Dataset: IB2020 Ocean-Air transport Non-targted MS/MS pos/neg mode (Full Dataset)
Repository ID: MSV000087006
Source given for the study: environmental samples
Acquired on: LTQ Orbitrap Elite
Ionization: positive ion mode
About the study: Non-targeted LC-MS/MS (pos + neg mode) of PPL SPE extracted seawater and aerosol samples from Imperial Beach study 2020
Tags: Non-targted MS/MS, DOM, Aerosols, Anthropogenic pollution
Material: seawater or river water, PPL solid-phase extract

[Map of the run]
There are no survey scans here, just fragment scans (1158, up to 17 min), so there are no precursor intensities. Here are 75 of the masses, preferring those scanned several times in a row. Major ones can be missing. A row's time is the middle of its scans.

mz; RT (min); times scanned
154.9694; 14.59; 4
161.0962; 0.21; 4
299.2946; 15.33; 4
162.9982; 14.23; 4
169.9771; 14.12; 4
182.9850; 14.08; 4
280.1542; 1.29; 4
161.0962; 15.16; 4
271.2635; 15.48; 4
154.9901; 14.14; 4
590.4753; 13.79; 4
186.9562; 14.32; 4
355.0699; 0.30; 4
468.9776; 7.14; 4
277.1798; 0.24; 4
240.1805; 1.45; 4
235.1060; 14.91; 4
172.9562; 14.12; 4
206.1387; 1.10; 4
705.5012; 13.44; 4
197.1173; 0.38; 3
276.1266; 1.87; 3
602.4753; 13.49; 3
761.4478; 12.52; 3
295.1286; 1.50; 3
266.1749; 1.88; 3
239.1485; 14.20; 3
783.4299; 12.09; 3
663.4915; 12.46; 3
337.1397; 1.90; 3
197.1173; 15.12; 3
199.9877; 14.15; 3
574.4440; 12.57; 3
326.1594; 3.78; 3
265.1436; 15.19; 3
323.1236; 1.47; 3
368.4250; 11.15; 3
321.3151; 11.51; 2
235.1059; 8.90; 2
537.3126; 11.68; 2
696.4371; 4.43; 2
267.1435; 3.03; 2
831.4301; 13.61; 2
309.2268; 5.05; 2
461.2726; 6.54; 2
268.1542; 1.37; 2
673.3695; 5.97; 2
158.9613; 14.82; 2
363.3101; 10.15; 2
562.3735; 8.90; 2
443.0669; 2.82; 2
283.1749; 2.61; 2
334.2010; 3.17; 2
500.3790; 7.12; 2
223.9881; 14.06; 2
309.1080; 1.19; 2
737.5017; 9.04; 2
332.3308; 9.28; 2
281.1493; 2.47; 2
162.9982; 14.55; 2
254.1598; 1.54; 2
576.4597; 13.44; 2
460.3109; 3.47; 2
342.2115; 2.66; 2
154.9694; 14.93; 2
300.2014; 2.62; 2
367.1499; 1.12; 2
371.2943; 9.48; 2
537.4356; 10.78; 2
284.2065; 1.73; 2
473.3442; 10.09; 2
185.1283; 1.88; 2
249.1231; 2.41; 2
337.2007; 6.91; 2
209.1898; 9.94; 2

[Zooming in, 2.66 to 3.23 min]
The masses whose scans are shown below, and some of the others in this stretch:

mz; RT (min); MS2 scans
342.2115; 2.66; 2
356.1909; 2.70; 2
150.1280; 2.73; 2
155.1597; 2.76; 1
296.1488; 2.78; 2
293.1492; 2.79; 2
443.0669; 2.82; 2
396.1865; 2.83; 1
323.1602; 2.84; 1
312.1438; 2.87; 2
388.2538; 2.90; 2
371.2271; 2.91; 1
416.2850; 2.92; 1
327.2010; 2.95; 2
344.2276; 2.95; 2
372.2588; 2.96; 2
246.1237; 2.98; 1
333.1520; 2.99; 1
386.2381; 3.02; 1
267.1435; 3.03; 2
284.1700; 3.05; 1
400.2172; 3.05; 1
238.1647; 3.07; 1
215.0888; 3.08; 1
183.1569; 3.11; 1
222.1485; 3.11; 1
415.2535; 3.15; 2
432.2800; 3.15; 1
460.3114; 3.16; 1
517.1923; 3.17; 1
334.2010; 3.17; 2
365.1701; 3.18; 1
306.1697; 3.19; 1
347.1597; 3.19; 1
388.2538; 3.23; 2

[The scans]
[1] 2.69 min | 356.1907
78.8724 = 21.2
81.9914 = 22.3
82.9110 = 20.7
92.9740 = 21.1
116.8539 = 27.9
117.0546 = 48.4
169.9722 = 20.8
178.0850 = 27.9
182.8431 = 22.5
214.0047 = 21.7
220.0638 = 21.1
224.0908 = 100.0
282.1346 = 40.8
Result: Best ion formula, uncertain: C14H30NO9+. A better scan would help confirm this.

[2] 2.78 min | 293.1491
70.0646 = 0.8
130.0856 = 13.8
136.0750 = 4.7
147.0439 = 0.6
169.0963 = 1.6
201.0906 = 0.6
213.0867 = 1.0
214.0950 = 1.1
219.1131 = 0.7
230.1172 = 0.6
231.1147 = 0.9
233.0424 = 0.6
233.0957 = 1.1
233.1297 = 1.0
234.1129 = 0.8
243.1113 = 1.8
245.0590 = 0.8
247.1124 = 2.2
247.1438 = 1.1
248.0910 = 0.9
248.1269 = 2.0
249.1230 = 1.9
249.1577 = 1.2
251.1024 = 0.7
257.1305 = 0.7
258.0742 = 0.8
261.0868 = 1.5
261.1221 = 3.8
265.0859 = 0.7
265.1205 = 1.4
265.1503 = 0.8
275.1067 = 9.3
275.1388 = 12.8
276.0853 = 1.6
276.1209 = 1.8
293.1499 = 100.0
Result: Best ion formula, uncertain: C15H21N2O4+. Confidence 0.84.
Peak assignments:
- 70.0646 C4H8N+
- 130.0856 C6H12NO2+
- 136.0750 C8H10NO+
- 147.0439 C9H7O2+
- 169.0963 C8H13N2O2+
- 201.0906 C13H13O2+ (loss of C2H8N2O2)
- 213.0867 C9H13N2O4+ (loss of C6H8)
- 230.1172 C14H16NO2+ (loss of CH5NO2)
- 243.1113 C14H15N2O2+
- 247.1438 C14H19N2O2+ (loss of CH2O2)
- 248.0910 C13H14NO4+ (loss of C2H7N)
- 248.1269 C14H18NO3+ (loss of CH3NO)
- 249.1230 C13H17N2O3+ (loss of C2H4O)
- 251.1024 C12H15N2O4+ (loss of C3H6)
- 261.1221 C14H17N2O3+ (loss of CH4O)
- 275.1388 C15H19N2O3+ (loss of H2O)
- 293.1499 C15H21N2O4+ precursor

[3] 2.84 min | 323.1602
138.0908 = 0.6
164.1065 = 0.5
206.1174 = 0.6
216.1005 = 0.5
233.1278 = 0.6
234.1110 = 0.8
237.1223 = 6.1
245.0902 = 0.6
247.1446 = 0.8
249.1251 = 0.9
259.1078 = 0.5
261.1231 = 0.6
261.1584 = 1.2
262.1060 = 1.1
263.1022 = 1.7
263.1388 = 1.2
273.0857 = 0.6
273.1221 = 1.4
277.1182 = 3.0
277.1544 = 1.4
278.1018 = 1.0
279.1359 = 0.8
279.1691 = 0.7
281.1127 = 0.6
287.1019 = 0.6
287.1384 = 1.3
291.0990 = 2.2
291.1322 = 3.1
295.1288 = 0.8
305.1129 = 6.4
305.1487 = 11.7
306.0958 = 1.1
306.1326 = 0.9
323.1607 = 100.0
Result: Best ion formula, uncertain: C16H23N2O5+. Confidence 0.59.
Peak assignments:
- 138.0908 C8H12NO+
- 164.1065 C10H14NO+
- 206.1174 C12H16NO2+
- 216.1005 C13H14NO2+
- 233.1278 C13H17N2O2+ (loss of C3H6O3)
- 234.1110 C13H16NO3+ (loss of C3H7NO2)
- 237.1223 C12H17N2O3+ (loss of C4H6O2)
- 245.0902 C13H13N2O3+
- 261.1231 C14H17N2O3+ (loss of C2H6O2)
- 261.1584 C15H21N2O2+ (loss of CH2O3)
- 262.1060 C14H16NO4+ (loss of C2H7NO)
- 263.1022 C13H15N2O4+ (loss of C3H8O)
- 263.1388 C14H19N2O3+ (loss of C2H4O2)
- 273.1221 C15H17N2O3+
- 277.1544 C15H21N2O3+ (loss of CH2O2)
- 278.1018 C14H16NO5+ (loss of C2H7N)
- 279.1691 C15H23N2O3+ (loss of CO2)
- 281.1127 C13H17N2O5+ (loss of C3H6)
- 287.1384 C16H19N2O3+ (loss of 2 H2O)
- 291.1322 C15H19N2O4+ (loss of CH4O)
- 305.1487 C16H21N2O4+ (loss of H2O)
- 306.1326 C16H20NO5+ (loss of NH3)
- 323.1607 C16H23N2O5+ precursor

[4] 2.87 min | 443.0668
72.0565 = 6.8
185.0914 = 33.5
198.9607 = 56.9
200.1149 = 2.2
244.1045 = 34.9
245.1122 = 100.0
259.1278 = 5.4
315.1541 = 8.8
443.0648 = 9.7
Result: Formula candidates: C18H20ClN2O7S+, score 0.15.

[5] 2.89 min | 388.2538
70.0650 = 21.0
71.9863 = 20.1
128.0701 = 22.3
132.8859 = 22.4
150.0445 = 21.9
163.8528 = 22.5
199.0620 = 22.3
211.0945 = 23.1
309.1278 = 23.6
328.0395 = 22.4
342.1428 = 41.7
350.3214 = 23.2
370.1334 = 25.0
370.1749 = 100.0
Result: Best ion formula, uncertain: C16H38NO9+. A better scan would help confirm this.

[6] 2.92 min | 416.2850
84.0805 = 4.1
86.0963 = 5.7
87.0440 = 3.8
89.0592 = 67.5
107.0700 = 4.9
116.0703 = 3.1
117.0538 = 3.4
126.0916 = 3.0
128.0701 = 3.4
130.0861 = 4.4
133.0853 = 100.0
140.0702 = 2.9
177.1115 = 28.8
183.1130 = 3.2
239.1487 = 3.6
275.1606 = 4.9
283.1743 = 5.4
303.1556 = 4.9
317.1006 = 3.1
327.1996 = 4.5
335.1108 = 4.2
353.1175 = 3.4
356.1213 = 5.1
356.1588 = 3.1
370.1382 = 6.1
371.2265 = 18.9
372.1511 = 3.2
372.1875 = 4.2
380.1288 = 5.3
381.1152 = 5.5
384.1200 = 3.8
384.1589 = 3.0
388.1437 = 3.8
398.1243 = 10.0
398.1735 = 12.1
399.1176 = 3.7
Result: Likely formula C18H38O9 ([M+NH4]+, ion C18H42NO9+). Confidence 0.90. Class: Organooxygen compounds.
Peak assignments:
- 89.0592 C4H9O2+
- 107.0700 C4H11O3+
- 133.0853 C6H13O3+
- 177.1115 C8H17O4+
- 283.1743 C12H27O7+
- 327.1996 C14H31O8+ (loss of C4H11NO)
- 371.2265 C16H35O9+ (loss of C2H7N)

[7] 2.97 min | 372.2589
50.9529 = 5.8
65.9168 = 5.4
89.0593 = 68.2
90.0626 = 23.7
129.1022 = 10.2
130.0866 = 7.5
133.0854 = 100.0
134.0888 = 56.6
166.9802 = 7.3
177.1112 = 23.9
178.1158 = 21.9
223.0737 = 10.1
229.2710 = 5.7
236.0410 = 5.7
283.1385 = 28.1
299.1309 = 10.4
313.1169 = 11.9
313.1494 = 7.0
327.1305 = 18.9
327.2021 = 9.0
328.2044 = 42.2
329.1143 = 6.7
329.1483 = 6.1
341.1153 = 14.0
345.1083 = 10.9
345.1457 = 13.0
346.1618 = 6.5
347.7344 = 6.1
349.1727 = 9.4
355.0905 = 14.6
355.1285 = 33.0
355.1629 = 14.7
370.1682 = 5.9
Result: [M+NH4]+ of C16H34O8; best candidate, uncertain: CCOCCOCCOCCOCCOCCOCCOCCO. Some main peaks are unassigned, so the spectrum may be mixed.

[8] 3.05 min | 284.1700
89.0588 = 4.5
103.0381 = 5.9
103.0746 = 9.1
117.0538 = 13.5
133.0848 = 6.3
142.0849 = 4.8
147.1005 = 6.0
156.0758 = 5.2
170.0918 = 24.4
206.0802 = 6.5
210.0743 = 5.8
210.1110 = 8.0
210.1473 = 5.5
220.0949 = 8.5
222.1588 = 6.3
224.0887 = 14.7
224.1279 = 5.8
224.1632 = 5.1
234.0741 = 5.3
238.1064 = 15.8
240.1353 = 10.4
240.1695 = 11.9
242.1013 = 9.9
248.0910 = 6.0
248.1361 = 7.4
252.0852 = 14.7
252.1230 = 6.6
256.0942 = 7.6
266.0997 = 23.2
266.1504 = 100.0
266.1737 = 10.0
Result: Ion formula C11H26NO7+; adduct and structure open. A better scan would help confirm this.

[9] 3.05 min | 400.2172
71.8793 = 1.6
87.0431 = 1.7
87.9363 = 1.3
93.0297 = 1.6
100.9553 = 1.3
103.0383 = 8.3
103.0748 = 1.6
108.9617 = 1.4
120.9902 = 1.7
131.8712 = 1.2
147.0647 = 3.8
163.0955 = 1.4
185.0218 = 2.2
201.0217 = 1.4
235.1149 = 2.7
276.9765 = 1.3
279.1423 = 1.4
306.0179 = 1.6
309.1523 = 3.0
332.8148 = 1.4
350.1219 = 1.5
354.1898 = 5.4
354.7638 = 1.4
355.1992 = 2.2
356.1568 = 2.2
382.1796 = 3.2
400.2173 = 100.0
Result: Ion formula C16H34NO10+; adduct and structure open. A better scan would help confirm this.

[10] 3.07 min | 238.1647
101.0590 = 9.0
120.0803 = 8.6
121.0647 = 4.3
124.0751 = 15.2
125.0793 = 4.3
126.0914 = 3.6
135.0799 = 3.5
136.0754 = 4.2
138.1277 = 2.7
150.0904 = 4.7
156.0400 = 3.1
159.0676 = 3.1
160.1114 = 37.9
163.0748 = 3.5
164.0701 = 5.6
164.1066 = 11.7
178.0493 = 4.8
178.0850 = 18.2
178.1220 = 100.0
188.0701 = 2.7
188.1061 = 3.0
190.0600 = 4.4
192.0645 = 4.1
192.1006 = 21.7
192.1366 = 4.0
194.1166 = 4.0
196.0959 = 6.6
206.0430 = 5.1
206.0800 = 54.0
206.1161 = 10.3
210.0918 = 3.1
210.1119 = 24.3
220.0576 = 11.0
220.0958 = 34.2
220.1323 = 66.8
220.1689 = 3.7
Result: Unassigned.

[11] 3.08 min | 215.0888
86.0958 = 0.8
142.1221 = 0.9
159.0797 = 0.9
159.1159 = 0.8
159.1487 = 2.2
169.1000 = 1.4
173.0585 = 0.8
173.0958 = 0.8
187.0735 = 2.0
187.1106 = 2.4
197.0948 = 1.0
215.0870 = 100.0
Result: Likely calcium adduct ion: CaC8H19N2S+. Confidence 0.52.

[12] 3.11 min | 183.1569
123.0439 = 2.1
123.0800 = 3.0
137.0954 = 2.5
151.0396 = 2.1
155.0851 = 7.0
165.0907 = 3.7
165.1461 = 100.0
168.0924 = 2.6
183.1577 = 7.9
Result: Precursor loses H2O to 165.1461.

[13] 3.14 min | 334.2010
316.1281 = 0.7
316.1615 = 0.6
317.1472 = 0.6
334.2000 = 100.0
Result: Ion formula C19H28NO4+; adduct and structure open. A better scan would help confirm this.

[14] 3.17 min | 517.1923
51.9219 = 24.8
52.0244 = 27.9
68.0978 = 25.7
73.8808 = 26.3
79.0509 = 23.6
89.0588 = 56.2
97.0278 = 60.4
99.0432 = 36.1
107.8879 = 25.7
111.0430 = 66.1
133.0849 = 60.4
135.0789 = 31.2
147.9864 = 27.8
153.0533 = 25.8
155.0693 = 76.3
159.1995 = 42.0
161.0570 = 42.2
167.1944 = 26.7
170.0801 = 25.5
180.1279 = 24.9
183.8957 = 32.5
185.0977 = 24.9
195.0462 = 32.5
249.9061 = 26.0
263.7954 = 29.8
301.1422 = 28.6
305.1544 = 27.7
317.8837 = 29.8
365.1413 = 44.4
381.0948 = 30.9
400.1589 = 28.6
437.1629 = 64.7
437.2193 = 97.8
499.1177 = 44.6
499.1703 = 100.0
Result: Low-mass fragments fit 170.0801 C8H12NO3+, 155.0693 C8H11O3+, 133.0849 C6H13O3+, 99.0432 C5H7O2+, 97.0278 C5H5O2+. Commonly read as 133.0849 (polyethylene glycol unit), though other structures fit.

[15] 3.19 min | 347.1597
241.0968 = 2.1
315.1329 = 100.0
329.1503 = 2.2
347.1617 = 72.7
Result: Precursor loses CH4O to 315.1329. Formula candidates: C18H23N2O5+, score 0.88. Top candidate: [M+H]+ of C18H22N2O5. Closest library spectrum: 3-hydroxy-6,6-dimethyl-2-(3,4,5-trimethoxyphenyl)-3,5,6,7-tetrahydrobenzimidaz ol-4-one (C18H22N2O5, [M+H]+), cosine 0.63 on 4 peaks; too weak to name it.

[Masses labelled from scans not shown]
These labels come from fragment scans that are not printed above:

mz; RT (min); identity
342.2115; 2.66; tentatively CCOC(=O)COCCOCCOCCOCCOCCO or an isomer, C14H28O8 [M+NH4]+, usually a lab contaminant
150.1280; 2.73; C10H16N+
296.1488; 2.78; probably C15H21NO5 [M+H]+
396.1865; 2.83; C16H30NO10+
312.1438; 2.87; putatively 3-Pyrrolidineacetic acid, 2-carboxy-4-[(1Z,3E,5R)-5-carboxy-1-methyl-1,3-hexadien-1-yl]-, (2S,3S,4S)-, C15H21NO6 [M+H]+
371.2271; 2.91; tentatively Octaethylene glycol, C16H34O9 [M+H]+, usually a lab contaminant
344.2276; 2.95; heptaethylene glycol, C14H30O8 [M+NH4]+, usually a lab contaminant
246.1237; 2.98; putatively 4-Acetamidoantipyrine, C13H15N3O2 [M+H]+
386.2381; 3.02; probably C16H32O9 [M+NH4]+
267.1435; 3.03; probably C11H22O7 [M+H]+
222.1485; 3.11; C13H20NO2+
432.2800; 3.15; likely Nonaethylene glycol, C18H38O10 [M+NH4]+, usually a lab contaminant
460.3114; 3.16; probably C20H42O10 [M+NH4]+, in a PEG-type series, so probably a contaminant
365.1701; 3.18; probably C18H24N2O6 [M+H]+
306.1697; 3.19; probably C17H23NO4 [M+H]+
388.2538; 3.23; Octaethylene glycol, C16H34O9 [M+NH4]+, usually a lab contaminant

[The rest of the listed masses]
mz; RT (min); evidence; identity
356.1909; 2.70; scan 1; tentatively C14H30NO9+
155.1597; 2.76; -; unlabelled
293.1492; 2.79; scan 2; tentatively C15H21N2O4+
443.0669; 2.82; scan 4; unlabelled
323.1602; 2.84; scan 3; tentatively C16H23N2O5+
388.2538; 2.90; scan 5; tentatively C16H38NO9+, in a PEG-type series, so probably a contaminant
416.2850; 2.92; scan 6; probably C18H38O9 [M+NH4]+, in a PEG-type series, so probably a contaminant
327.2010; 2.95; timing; probably [M+H]+ of the molecule that gives 344.2276 (heptaethylene glycol), usually a lab contaminant
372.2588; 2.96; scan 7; tentatively CCOCCOCCOCCOCCOCCOCCOCCO, C16H34O8 [M+NH4]+ (the spectrum may be mixed), usually a lab contaminant
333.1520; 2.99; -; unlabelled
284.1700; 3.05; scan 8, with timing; probably [M+NH4]+ of the molecule that gives 267.1435 (C11H22O7)
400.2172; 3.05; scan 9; probably C16H34NO10+
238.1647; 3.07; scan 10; unlabelled
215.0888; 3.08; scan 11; probably a calcium adduct ion
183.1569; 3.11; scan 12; unlabelled
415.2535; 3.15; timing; probably [M+H]+ of the molecule that gives 432.2800 (likely Nonaethylene glycol), usually a lab contaminant
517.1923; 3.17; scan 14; unlabelled
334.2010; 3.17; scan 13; probably C19H28NO4+
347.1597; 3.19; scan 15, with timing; probably [M+H-H2O]+ of the molecule that gives 365.1701 (C18H24N2O6)

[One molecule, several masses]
- At 2.95 min, 2 masses probably come from one molecule, heptaethylene glycol (C14H30O8), usually a lab contaminant: 344.2276 [M+NH4]+ and 327.2010 [M+H]+.
- At 3.03 min, 2 masses probably come from one molecule, C11H22O7: 267.1435 [M+H]+ and 284.1700 [M+NH4]+.
- At 3.15 min, 2 masses probably come from one molecule, likely Nonaethylene glycol (C18H38O10), usually a lab contaminant: 432.2800 [M+NH4]+ and 415.2535 [M+H]+.
- At 3.18 min, 2 masses probably come from one molecule, C18H24N2O6: 365.1701 [M+H]+ and 347.1597 [M+H-H2O]+.